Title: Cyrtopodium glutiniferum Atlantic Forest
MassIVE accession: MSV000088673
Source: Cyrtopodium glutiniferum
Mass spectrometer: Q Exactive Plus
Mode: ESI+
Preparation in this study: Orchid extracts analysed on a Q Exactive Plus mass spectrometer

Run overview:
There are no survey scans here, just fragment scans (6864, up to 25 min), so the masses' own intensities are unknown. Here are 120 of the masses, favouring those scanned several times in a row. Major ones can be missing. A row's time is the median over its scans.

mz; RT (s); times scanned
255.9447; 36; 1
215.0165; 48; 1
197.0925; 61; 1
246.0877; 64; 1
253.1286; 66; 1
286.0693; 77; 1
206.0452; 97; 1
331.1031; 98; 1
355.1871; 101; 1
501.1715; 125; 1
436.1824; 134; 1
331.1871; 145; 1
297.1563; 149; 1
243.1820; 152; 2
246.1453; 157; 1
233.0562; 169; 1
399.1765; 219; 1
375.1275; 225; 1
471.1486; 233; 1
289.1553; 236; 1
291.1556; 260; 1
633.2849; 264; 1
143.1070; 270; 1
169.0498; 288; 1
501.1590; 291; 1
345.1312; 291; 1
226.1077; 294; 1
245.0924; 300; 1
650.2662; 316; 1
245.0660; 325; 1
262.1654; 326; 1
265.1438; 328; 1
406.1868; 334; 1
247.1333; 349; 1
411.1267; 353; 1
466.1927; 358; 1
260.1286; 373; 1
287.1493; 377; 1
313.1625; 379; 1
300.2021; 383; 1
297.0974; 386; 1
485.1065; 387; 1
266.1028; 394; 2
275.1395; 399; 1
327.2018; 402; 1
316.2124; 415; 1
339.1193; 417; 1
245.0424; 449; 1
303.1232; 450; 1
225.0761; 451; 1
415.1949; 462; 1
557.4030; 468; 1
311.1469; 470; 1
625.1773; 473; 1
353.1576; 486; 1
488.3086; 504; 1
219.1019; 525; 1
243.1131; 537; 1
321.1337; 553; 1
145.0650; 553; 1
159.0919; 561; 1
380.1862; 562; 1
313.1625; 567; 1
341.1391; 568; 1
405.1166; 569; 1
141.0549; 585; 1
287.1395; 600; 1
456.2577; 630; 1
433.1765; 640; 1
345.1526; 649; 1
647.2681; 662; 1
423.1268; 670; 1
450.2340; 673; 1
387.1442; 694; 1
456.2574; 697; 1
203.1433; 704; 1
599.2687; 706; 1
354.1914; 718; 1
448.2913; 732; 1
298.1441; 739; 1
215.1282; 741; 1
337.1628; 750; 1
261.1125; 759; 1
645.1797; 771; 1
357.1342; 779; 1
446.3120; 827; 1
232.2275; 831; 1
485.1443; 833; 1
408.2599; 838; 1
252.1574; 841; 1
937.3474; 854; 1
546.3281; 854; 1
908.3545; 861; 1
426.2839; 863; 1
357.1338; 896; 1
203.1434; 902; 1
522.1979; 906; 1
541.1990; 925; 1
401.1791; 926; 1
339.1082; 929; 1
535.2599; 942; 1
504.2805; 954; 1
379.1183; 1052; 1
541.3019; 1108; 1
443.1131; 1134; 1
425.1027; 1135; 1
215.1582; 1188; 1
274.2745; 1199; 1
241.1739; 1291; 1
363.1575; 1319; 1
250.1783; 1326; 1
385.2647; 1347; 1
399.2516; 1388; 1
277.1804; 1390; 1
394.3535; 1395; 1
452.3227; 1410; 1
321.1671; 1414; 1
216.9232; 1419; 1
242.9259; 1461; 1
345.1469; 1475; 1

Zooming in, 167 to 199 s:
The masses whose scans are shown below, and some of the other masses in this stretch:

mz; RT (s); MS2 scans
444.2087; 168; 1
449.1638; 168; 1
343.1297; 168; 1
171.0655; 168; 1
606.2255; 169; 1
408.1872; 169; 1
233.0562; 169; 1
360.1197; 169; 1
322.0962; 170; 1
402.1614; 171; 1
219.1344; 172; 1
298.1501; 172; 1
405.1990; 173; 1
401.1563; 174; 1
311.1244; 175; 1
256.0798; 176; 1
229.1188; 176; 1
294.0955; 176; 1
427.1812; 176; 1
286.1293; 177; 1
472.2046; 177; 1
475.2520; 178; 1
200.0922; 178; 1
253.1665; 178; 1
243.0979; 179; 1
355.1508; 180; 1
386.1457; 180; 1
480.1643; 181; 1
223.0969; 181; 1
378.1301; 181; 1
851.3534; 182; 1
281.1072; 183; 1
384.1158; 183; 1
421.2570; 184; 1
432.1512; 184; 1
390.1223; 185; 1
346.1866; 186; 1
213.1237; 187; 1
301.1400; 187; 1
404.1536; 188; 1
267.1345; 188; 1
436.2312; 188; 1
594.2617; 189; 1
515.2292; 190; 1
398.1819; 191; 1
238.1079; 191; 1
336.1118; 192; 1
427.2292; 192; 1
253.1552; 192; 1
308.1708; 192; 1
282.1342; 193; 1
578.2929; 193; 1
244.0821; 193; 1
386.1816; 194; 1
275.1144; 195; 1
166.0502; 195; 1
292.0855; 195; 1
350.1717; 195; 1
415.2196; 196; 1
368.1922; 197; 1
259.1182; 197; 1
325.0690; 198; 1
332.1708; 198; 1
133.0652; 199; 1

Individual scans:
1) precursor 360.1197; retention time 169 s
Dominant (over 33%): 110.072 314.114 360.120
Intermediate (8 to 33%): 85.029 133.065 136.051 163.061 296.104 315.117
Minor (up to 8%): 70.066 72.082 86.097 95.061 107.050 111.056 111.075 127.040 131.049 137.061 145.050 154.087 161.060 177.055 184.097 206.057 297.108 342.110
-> Ion C17H18N3O6+, likely [M+H]+ of C17H17N3O6; structure open. Confidence 0.87.
Peak assignments: 70.066: C4H8N+; 72.082: C4H10N+; 85.029: C4H5O2+; 86.097: C5H12N+; 95.061: C5H7N2+; 107.050: C7H7O+; 110.072: C5H8N3+; 111.056: C5H7N2O+; 127.040: C6H7O3+; 131.049: C9H7O+; 133.065: C9H9O+; 136.051: C6H6N3O+; 137.061: C8H9O2+; 145.050: C6H9O4+; 154.087: C8H12NO2+; 161.060: C10H9O2+; 163.061: C6H11O5+; 177.055: C10H9O3+; 184.097: C9H14NO3+; 206.057: C9H8N3O3+; 296.104: C16H14N3O3+; 314.114: C16H16N3O4+; 342.110: C17H16N3O5+; 360.120: C17H18N3O6+ precursor

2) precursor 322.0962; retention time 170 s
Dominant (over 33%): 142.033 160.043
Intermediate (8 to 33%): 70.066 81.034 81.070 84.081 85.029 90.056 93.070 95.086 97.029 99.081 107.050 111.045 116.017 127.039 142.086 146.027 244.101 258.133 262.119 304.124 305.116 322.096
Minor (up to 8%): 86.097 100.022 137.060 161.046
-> Ion C12H20NO7S+, likely [M+H]+ of C12H19NO7S; structure open. Confidence 0.96.
Peak assignments: 70.066: C4H8N+; 81.034: C5H5O+; 81.070: C6H9+; 84.081: C5H10N+; 85.029: C4H5O2+; 86.097: C5H12N+; 90.056: C3H8NO2+; 93.070: C7H9+; 95.086: C7H11+; 97.029: C5H5O2+; 99.081: C6H11O+; 100.022: C4H6NS+; 107.050: C7H7O+; 111.045: C6H7O2+; 116.017: C4H6NOS+; 127.039: C6H7O3+; 137.060: C8H9O2+; 142.033: C6H8NOS+; 142.086: C7H12NO2+; 146.027: C5H8NO2S+; 160.043: C6H10NO2S+; 244.101: C11H18NO3S+; 322.096: C12H20NO7S+ precursor

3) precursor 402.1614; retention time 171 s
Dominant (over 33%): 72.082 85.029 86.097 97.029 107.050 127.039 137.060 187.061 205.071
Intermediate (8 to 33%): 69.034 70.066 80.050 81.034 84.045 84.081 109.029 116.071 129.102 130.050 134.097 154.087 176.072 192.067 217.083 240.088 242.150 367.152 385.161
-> Best ion formula, uncertain: C14H28NO12+. Confidence 0.86.
Peak assignments: 69.034: C4H5O+; 81.034: C5H5O+; 85.029: C4H5O2+; 97.029: C5H5O2+; 107.050: C7H7O+; 109.029: C6H5O2+; 127.039: C6H7O3+; 137.060: C8H9O2+; 154.087: C8H12NO2+; 176.072: C10H10NO2+; 187.061: C8H11O5+; 192.067: C10H10NO3+; 205.071: C8H13O6+; 240.088: C11H14NO5+

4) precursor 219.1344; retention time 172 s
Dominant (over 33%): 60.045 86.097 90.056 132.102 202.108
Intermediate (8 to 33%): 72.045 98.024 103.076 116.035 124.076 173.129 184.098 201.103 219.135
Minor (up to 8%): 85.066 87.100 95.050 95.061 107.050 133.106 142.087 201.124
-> Ion C9H19N2O4+, likely [M+H]+ of C9H18N2O4; structure open. Confidence 0.94.
Possible structures for C9H18N2O4 [M+H]+ (probability): Pantothenamide, CC(C)(CO)C(O)C(=O)NCCC(N)=O, p=47%; CC(C)(CN)C(O)C(=O)NCCC(=O)O, p=4%; not listed, p=49%
Peak assignments: 60.045: C2H6NO+; 72.045: C3H6NO+; 85.066: C5H9O+; 86.097: C5H12N+; 90.056: C3H8NO2+; 95.050: C6H7O+; 95.061: C5H7N2+; 98.024: C4H4NO2+; 103.076: C5H11O2+; 107.050: C7H7O+; 116.035: C4H6NO3+; 124.076: C7H10NO+; 132.102: C6H14NO2+; 142.087: C7H12NO2+; 173.129: C8H17N2O2+; 184.098: C9H14NO3+; 201.124: C9H17N2O3+; 202.108: C9H16NO4+; 219.135: C9H19N2O4+ precursor

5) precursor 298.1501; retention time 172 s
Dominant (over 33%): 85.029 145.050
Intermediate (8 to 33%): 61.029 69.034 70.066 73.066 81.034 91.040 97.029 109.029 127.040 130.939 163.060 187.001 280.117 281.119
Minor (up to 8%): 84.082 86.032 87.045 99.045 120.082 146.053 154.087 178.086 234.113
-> Ion C11H24NO8+, likely [M+NH4]+ of C11H20O8; structure open. Confidence 0.96. Class: Fatty Acyls.
Peak assignments: 61.029: C2H5O2+; 69.034: C4H5O+; 73.066: C4H9O+; 81.034: C5H5O+; 85.029: C4H5O2+; 87.045: C4H7O2+; 91.040: C3H7O3+; 97.029: C5H5O2+; 99.045: C5H7O2+; 109.029: C6H5O2+; 127.040: C6H7O3+; 145.050: C6H9O4+; 154.087: C8H12NO2+; 163.060: C6H11O5+; 178.086: C10H12NO2+

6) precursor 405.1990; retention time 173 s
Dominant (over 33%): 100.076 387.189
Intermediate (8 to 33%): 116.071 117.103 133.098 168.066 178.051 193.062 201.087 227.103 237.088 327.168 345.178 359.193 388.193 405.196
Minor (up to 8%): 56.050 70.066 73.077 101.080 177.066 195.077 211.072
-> Ion C16H29N4O8+, likely [M+H]+ of C16H28N4O8; structure open. Confidence 0.95. Class: Fatty Acyls.
Possible structures for C16H28N4O8 [M+H]+ (probability): CC(=O)NCCCNC(=O)CC(O)(CC(=O)NCCCN(O)C(C)=O)C(=O)O, p=47%; not listed, p=53%
Peak assignments: 56.050: C3H6N+; 70.066: C4H8N+; 73.077: C3H9N2+; 100.076: C5H10NO+; 116.071: C5H10NO2+; 117.103: C5H13N2O+; 133.098: C5H13N2O2+; 168.066: C8H10NO3+; 177.066: C9H9N2O2+; 178.051: C9H8NO3+; 193.062: C9H9N2O3+; 195.077: C9H11N2O3+; 201.087: C8H13N2O4+; 211.072: C9H11N2O4+; 227.103: C10H15N2O4+; 327.168: C14H23N4O5+; 387.189: C16H27N4O7+; 405.196: C16H29N4O8+ precursor

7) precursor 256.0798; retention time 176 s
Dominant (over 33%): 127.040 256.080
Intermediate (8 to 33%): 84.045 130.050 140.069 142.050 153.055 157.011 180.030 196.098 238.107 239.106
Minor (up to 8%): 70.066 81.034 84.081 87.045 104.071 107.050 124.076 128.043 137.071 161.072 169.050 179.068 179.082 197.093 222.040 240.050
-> Ion C9H15NNaO6+, likely [M+Na]+ of C9H15NO6; structure open. Confidence 0.93. Class: Carboxylic acids and derivatives. This ion alone may not settle the call.
Peak assignments: 70.066: C4H8N+; 81.034: C5H5O+; 84.045: C4H6NO+; 84.081: C5H10N+; 87.045: C4H7O2+; 104.071: C4H10NO2+; 107.050: C7H7O+; 124.076: C7H10NO+; 127.040: C6H7O3+; 130.050: C5H8NO3+; 140.069: C5H11NNaO2+; 142.050: C6H8NO3+; 153.055: C8H9O3+; 157.011: C4H6NaO5+; 169.050: C8H9O4+; 179.068: C8H12NaO3+; 256.080: C9H15NNaO6+ precursor

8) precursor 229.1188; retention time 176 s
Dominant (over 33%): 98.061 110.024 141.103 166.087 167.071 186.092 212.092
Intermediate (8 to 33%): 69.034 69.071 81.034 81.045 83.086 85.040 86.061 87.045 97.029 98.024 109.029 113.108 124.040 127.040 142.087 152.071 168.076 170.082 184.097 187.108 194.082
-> Best ion formula, uncertain: C10H17N2O4+. Confidence 0.84.
Peak assignments: 69.034: C4H5O+; 69.071: C5H9+; 81.034: C5H5O+; 81.045: C4H5N2+; 83.086: C6H11+; 85.040: C3H5N2O+; 86.061: C4H8NO+; 87.045: C4H7O2+; 97.029: C5H5O2+; 98.024: C4H4NO2+; 98.061: C5H8NO+; 109.029: C6H5O2+; 110.024: C5H4NO2+; 113.108: C6H13N2+; 124.040: C6H6NO2+; 127.040: C6H7O3+; 141.103: C7H13N2O+; 142.087: C7H12NO2+; 152.071: C8H10NO2+; 166.087: C9H12NO2+; 167.071: C9H11O3+; 170.082: C8H12NO3+; 184.097: C9H14NO3+; 187.108: C8H15N2O3+; 194.082: C10H12NO3+; 212.092: C10H14NO4+

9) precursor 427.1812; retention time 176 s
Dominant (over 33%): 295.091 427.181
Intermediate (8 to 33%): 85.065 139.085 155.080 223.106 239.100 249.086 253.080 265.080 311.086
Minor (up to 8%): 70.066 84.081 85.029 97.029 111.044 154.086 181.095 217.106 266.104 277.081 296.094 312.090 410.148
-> Appears at about the same time as scan 6, and the two masses fit one molecule, C16H28N4O8, as [M+H]+ there and [M+Na]+ here. [M+Na]+ of C16H28N4O8; a weak lead is CC(=O)NCCCNC(=O)CC(O)(CC(=O)NCCCN(O)C(C)=O)C(=O)O or something close to it. Confidence 0.51.
Possible structures for C16H28N4O8 [M+Na]+ (probability): CC(=O)NCCCNC(=O)CC(O)(CC(=O)NCCCN(O)C(C)=O)C(=O)O, p=27%; not listed, p=73%
Peak assignments: 70.066: C4H8N+; 84.081: C5H10N+; 85.029: C4H5O2+; 85.065: C5H9O+; 97.029: C5H5O2+; 111.044: C6H7O2+; 139.085: C5H12N2NaO+; 154.086: C8H12NO2+; 155.080: C5H12N2NaO2+; 239.100: C6H15N4O6+; 249.086: C10H14N2NaO4+; 253.080: C9H14N2NaO5+; 266.104: C13H16NO5+; 277.081: C11H14N2NaO5+; 311.086: C11H16N2NaO7+; 427.181: C16H28N4NaO8+ precursor

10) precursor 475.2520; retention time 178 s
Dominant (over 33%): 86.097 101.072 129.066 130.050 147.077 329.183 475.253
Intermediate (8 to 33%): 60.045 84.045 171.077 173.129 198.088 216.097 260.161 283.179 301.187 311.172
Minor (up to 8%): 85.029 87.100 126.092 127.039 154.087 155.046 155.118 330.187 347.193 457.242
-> Ion C19H35N6O8+, likely [M+H]+ of C19H34N6O8; structure open. Confidence 0.99.
Peak assignments: 60.045: C2H6NO+; 84.045: C4H6NO+; 85.029: C4H5O2+; 86.097: C5H12N+; 101.072: C4H9N2O+; 126.092: C7H12NO+; 127.039: C6H7O3+; 129.066: C5H9N2O2+; 130.050: C5H8NO3+; 147.077: C5H11N2O3+; 154.087: C8H12NO2+; 155.046: C6H7N2O3+; 155.118: C8H15N2O+; 171.077: C7H11N2O3+; 173.129: C8H17N2O2+; 198.088: C8H12N3O3+; 216.097: C6H12N6O3+•; 260.161: C11H22N3O4+; 283.179: C13H23N4O3+; 329.183: C14H25N4O5+; 457.242: C19H33N6O7+; 475.253: C19H35N6O8+ precursor

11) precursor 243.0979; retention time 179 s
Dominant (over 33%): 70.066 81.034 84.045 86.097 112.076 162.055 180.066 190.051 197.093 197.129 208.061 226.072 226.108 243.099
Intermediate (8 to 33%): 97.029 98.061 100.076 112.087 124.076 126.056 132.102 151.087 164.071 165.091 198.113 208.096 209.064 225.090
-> Ion formula C10H15N2O5+; adduct and structure open. Confidence 0.99.
Peak assignments: 70.066: C4H8N+; 81.034: C5H5O+; 84.045: C4H6NO+; 86.097: C5H12N+; 97.029: C5H5O2+; 98.061: C5H8NO+; 100.076: C5H10NO+; 112.076: C6H10NO+; 124.076: C7H10NO+; 126.056: C6H8NO2+; 151.087: C8H11N2O+; 162.055: C9H8NO2+; 164.071: C9H10NO2+; 180.066: C9H10NO3+; 190.051: C10H8NO3+; 197.093: C9H13N2O3+; 208.061: C10H10NO4+; 226.072: C10H12NO5+; 243.099: C10H15N2O5+ precursor

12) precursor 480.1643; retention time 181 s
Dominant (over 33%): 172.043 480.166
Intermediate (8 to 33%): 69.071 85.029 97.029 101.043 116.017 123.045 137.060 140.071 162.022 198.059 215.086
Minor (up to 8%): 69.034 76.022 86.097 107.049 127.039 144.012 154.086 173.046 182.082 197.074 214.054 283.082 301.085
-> Ion C20H29F2KN5O2S+; neutral C20H29F2N5O2S, RDBE 8; structure open.
Peak assignments: 69.034: C4H5O+; 69.071: C5H9+; 76.022: C2H6NS+; 85.029: C4H5O2+; 86.097: C5H12N+; 97.029: C5H5O2+; 101.043: C5H9S+; 107.049: C7H7O+; 116.017: C4H6NOS+; 123.045: C7H7O2+; 137.060: C8H9O2+; 140.071: C7H10NO2+; 154.086: C8H12NO2+; 283.082: C7H18F2KN4OS+; 301.085: C13H20F2KOS+; 480.166: C20H29F2KN5O2S+ precursor

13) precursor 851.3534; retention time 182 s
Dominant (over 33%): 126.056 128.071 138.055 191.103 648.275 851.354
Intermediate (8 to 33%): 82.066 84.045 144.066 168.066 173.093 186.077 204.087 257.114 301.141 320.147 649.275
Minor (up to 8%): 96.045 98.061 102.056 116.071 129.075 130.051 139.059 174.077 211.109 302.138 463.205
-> Ion C34H55N6O19+, likely [M+H]+ of C34H54N6O19; structure open. Confidence 0.94. Class: Carboxylic acids and derivatives.
Possible structures for C34H54N6O19 [M+H]+ (probability): (NAG)(anNAM)-Aem, CC(=O)NC1C(OC2C3COC(O3)C(NC(C)=O)C2OC(C)C(=O)NC(C)C(=O)NC(CCC(=O)NC(CCCC(N)C(=O)O)C(=O)O)C(=O)O)OC(CO)C(O)C1O, p=6%; CC(=O)NC1C(OC2C3COC(O3)C(NC(C)=O)C2OC(C)C(=O)NC(C)C(=O)NC(CCC(=O)O)C(=O)NC(CCCC(N)C(=O)O)C(=O)O)OC(CO)C(O)C1O, p=5%; not listed, p=89%
Peak assignments: 82.066: C5H8N+; 84.045: C4H6NO+; 96.045: C5H6NO+; 98.061: C5H8NO+; 102.056: C4H8NO2+; 116.071: C5H10NO2+; 126.056: C6H8NO2+; 128.071: C6H10NO2+; 130.051: C5H8NO3+; 138.055: C7H8NO2+; 144.066: C6H10NO3+; 168.066: C8H10NO3+; 173.093: C7H13N2O3+; 174.077: C7H12NO4+; 186.077: C8H12NO4+; 191.103: C7H15N2O4+; 204.087: C8H14NO5+; 211.109: C10H15N2O3+; 257.114: C11H17N2O5+; 301.141: C13H21N2O6+; 320.147: C12H22N3O7+; 648.275: C26H42N5O14+; 851.354: C34H55N6O19+ precursor

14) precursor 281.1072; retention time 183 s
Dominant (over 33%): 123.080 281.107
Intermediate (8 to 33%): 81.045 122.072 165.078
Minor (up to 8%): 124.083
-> Ion C12H17N4O2S+, likely [M+H]+ of C12H16N4O2S; structure open. Confidence 0.81.
Possible structures for C12H16N4O2S [M+H]+ (probability): Cc1ncc(Cn2c(C)c(CCO)sc2=O)c(N)n1, p=62%; not listed, p=38%
Peak assignments: 81.045: C4H5N2+; 122.072: C6H8N3+; 123.080: C6H9N3+•; 165.078: C7H9N4O+; 281.107: C12H17N4O2S+ precursor

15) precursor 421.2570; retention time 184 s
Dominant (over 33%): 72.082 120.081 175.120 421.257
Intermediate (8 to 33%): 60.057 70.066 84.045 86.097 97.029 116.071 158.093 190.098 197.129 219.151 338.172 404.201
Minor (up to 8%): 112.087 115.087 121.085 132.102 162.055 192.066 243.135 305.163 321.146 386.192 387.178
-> Ion C20H33N6O4+, likely [M+H]+ of C20H32N6O4; structure open. Confidence 1.00. Class: Polypeptides.
Possible structures for C20H32N6O4 [M+H]+ (probability): Val-Phe-Arg, CC(C)C(N)C(=O)NC(Cc1ccccc1)C(=O)NC(CCCN=C(N)N)C(=O)O, p=43%; phenylalanylvalylarginine, CC(C)C(NC(=O)C(N)Cc1ccccc1)C(=O)NC(CCCN=C(N)N)C(=O)O, p=3%; not listed, p=54%
Peak assignments: 70.066: C4H8N+; 72.082: C4H10N+; 84.045: C4H6NO+; 86.097: C5H12N+; 97.029: C5H5O2+; 112.087: C5H10N3+; 115.087: C5H11N2O+; 116.071: C5H10NO2+; 120.081: C8H10N+; 132.102: C6H14NO2+; 158.093: C6H12N3O2+; 162.055: C9H8NO2+; 175.120: C6H15N4O2+; 190.098: C10H12N3O+; 192.066: C10H10NO3+; 197.129: C10H17N2O2+; 219.151: C13H19N2O+; 243.135: C11H19N2O4+; 305.163: C15H21N4O3+; 338.172: C14H22N6O4+•; 421.257: C20H33N6O4+ precursor

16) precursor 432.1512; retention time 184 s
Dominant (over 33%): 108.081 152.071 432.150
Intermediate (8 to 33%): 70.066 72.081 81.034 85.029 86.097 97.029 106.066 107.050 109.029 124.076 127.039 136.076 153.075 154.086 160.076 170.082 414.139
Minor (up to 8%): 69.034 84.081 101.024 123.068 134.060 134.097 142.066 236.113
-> Ion formula C18H26NO11+; adduct and structure open. Confidence 0.96.
Peak assignments: 69.034: C4H5O+; 70.066: C4H8N+; 72.081: C4H10N+; 81.034: C5H5O+; 84.081: C5H10N+; 85.029: C4H5O2+; 86.097: C5H12N+; 97.029: C5H5O2+; 101.024: C4H5O3+; 106.066: C7H8N+; 107.050: C7H7O+; 108.081: C7H10N+; 109.029: C6H5O2+; 124.076: C7H10NO+; 127.039: C6H7O3+; 134.060: C8H8NO+; 134.097: C9H12N+; 136.076: C8H10NO+; 142.066: C10H8N+; 152.071: C8H10NO2+; 154.086: C8H12NO2+; 160.076: C10H10NO+; 170.082: C8H12NO3+; 432.150: C18H26NO11+ precursor

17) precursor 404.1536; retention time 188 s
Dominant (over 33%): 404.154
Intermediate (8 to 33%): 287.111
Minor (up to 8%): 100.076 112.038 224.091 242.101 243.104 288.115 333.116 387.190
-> Ion C15H27NNaO10+, likely [M+Na]+ of C15H27NO10; structure open. Confidence 0.91.
Possible structures for C15H27NO10 [M+Na]+ (probability): CC(C)(COC1OC(CO)C(O)C(O)C1O)C(O)C(=O)NCCC(=O)O, p=18%; not listed, p=82%
Peak assignments: 100.076: C5H10NO+; 112.038: C3H7NNaO2+; 224.091: C9H15NNaO4+; 242.101: C9H17NNaO5+; 287.111: C11H20NaO7+; 333.116: C12H22NaO9+; 404.154: C15H27NNaO10+ precursor

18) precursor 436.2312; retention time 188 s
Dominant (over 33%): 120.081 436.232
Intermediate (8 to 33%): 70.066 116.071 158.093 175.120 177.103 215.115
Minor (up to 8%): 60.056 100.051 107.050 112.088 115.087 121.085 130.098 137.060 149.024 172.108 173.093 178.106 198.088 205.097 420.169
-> Ion C19H30N7O5+, likely [M+H]+ of C19H29N7O5; structure open. Confidence 1.00.
Possible structures for C19H29N7O5 [M+H]+ (probability): N=C(N)NCCCC(NC(=O)CNC(=O)C(Cc1ccccc1)NC(=O)CN)C(=O)O (in silico), p=12%; not listed, p=88%
Peak assignments: 70.066: C4H8N+; 100.051: C3H6N3O+; 107.050: C7H7O+; 112.088: C5H10N3+; 115.087: C5H11N2O+; 116.071: C5H10NO2+; 120.081: C8H10N+; 130.098: C5H12N3O+; 137.060: C8H9O2+; 149.024: C8H5O3+; 158.093: C6H12N3O2+; 172.108: C7H14N3O2+; 173.093: C7H13N2O3+; 175.120: C6H15N4O2+; 177.103: C10H13N2O+; 198.088: C8H12N3O3+; 205.097: C11H13N2O2+; 215.115: C8H15N4O3+; 436.232: C19H30N7O5+ precursor

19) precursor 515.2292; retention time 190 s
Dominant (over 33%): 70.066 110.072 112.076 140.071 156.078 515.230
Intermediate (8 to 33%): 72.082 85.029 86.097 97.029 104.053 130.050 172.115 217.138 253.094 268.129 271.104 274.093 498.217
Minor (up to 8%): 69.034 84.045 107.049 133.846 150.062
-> Ion C21H35N6O7S+, likely [M+H]+ of C21H34N6O7S; structure open. Confidence 0.93. Class: Polypeptides.
Peak assignments: 69.034: C4H5O+; 70.066: C4H8N+; 72.082: C4H10N+; 84.045: C4H6NO+; 85.029: C4H5O2+; 86.097: C5H12N+; 97.029: C5H5O2+; 104.053: C4H10NS+; 107.049: C7H7O+; 110.072: C5H8N3+; 112.076: C6H10NO+; 130.050: C5H8NO3+; 140.071: C7H10NO2+; 156.078: C6H10N3O2+; 217.138: C10H21N2OS+; 271.104: C16H17NOS+•; 515.230: C21H35N6O7S+ precursor

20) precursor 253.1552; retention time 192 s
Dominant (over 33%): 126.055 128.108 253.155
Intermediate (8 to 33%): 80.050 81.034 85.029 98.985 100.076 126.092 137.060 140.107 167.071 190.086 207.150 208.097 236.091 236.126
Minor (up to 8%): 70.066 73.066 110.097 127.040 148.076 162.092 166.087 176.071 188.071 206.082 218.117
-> Best ion formula, uncertain: C13H21N2O3+. Confidence 0.79.
Peak assignments: 70.066: C4H8N+; 73.066: C4H9O+; 80.050: C5H6N+; 81.034: C5H5O+; 85.029: C4H5O2+; 100.076: C5H10NO+; 110.097: C7H12N+; 126.055: C6H8NO2+; 126.092: C7H12NO+; 127.040: C6H7O3+; 128.108: C7H14NO+; 137.060: C8H9O2+; 140.107: C8H14NO+; 148.076: C9H10NO+; 162.092: C10H12NO+; 166.087: C9H12NO2+; 167.071: C9H11O3+; 176.071: C10H10NO2+; 190.086: C11H12NO2+; 207.150: C12H19N2O+; 208.097: C11H14NO3+; 253.155: C13H21N2O3+ precursor

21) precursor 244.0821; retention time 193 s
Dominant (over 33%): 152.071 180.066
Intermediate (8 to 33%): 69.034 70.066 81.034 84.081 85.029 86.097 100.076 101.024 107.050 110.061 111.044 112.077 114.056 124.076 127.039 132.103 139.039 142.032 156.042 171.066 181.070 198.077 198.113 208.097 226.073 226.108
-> Ion C10H14NO6+, likely [M+H]+ of C10H13NO6; structure open. Confidence 0.85. Class: Carboxylic acids and derivatives.
Peak assignments: 69.034: C4H5O+; 70.066: C4H8N+; 81.034: C5H5O+; 84.081: C5H10N+; 85.029: C4H5O2+; 100.076: C5H10NO+; 101.024: C4H5O3+; 107.050: C7H7O+; 110.061: C6H8NO+; 111.044: C6H7O2+; 112.077: C6H10NO+; 114.056: C5H8NO2+; 124.076: C7H10NO+; 127.039: C6H7O3+; 139.039: C7H7O3+; 152.071: C8H10NO2+; 156.042: C7H8O4+•; 171.066: C8H11O4+; 180.066: C9H10NO3+; 198.077: C9H12NO4+; 226.073: C10H12NO5+

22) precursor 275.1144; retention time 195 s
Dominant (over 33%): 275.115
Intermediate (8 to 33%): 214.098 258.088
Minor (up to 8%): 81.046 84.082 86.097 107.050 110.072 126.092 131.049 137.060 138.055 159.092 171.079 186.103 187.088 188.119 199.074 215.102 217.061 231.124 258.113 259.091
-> Best ion formula, uncertain: C13H15N4O3+. Confidence 0.79.
Peak assignments: 81.046: C4H5N2+; 84.082: C5H10N+; 107.050: C7H7O+; 110.072: C5H8N3+; 126.092: C7H12NO+; 131.049: C9H7O+; 137.060: C8H9O2+; 138.055: C7H8NO2+; 159.092: C10H11N2+; 186.103: C11H12N3+; 187.088: C11H11N2O+; 188.119: C11H14N3+; 214.098: C12H12N3O+; 217.061: C11H9N2O3+; 258.088: C13H12N3O3+; 275.115: C13H15N4O3+ precursor

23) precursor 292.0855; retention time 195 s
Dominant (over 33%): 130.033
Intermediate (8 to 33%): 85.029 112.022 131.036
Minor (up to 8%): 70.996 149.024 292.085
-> Ion C11H18NO6S+, likely [M+H]+ of C11H17NO6S; structure open. Confidence 1.00.
Possible structures for C11H17NO6S [M+H]+ (probability): Cc1nc(COC2OC(CO)C(O)C(O)C2O)cs1 (in silico), p=14%; not listed, p=86%
Peak assignments: 70.996: C3H3S+; 85.029: C4H5O2+; 112.022: C5H6NS+; 130.033: C5H8NOS+; 149.024: C8H5O3+; 292.085: C11H18NO6S+ precursor

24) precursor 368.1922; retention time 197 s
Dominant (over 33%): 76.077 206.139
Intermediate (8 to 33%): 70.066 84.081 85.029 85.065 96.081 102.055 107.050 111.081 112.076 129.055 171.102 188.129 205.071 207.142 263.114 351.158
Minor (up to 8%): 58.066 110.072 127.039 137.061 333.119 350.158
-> Ion C15H30NO9+, likely [M+H]+ of C15H29NO9; structure open. Confidence 0.97.
Peak assignments: 58.066: C3H8N+; 70.066: C4H8N+; 76.077: C3H10NO+; 84.081: C5H10N+; 85.029: C4H5O2+; 85.065: C5H9O+; 96.081: C6H10N+; 102.055: C4H8NO2+; 107.050: C7H7O+; 111.081: C7H11O+; 112.076: C6H10NO+; 127.039: C6H7O3+; 129.055: C6H9O3+; 137.061: C8H9O2+; 171.102: C9H15O3+; 188.129: C9H18NO3+; 205.071: C8H13O6+; 206.139: C9H20NO4+; 263.114: C11H19O7+

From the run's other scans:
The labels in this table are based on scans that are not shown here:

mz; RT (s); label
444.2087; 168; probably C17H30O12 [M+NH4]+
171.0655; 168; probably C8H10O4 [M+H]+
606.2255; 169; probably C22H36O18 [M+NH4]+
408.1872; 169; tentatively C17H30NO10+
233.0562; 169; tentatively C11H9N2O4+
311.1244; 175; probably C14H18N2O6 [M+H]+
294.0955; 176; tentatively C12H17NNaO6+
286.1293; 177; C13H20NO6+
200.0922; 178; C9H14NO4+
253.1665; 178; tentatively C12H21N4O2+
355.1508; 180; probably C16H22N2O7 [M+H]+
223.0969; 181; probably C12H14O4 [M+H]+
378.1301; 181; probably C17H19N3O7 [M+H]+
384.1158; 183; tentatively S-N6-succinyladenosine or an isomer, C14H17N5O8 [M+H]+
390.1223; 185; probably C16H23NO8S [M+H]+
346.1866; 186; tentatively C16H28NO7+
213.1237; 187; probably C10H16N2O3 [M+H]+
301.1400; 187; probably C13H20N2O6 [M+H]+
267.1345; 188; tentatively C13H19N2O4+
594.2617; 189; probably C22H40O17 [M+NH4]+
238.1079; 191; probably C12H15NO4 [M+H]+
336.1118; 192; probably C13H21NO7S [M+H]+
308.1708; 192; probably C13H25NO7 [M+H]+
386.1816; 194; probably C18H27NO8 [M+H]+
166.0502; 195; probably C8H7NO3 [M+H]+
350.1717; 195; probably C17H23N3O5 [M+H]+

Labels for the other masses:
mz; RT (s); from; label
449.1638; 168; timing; probably [M+Na]+ of the molecule that gives 444.2087 (C17H30O12)
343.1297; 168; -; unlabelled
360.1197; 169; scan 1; probably C17H17N3O6 [M+H]+
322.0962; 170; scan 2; probably C12H19NO7S [M+H]+
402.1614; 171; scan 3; tentatively C14H28NO12+
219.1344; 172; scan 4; probably C9H18N2O4 [M+H]+
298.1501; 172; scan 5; probably C11H20O8 [M+NH4]+
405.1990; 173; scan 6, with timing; probably [M+H]+ of the molecule that gives 427.1812 (C16H28N4O8)
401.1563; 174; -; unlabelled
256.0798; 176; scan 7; probably C9H15NO6 [M+Na]+
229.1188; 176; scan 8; tentatively C10H17N2O4+
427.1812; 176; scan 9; tentatively CC(=O)NCCCNC(=O)CC(O)(CC(=O)NCCCN(O)C(C)=O)C(=O)O or an isomer, C16H28N4O8 [M+Na]+
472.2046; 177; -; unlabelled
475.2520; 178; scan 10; probably C19H34N6O8 [M+H]+
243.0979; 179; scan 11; C10H15N2O5+
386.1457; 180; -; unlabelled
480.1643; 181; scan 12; C20H29F2KN5O2S+
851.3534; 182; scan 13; probably C34H54N6O19 [M+H]+
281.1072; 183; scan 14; probably C12H16N4O2S [M+H]+
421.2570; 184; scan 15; probably C20H32N6O4 [M+H]+
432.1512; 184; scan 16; C18H26NO11+
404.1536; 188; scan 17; probably C15H27NO10 [M+Na]+
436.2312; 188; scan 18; probably C19H29N7O5 [M+H]+
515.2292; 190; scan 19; probably C21H34N6O7S [M+H]+
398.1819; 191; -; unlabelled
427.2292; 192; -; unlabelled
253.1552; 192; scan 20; tentatively C13H21N2O3+
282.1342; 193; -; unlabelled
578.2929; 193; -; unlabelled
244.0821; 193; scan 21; probably C10H13NO6 [M+H]+
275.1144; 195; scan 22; tentatively C13H15N4O3+
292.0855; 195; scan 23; probably C11H17NO6S [M+H]+
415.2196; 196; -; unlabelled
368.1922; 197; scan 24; probably C15H29NO9 [M+H]+
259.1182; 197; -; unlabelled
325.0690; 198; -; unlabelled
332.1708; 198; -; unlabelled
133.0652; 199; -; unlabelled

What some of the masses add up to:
- At 168 s, 2 masses probably come from one molecule, C17H30O12: 444.2087 [M+NH4]+ and 449.1638 [M+Na]+.
- At 176 s, 2 masses probably come from one molecule, tentatively CC(=O)NCCCNC(=O)CC(O)(CC(=O)NCCCN(O)C(C)=O)C(=O)O or an isomer (C16H28N4O8): 427.1812 [M+Na]+ and 405.1990 [M+H]+.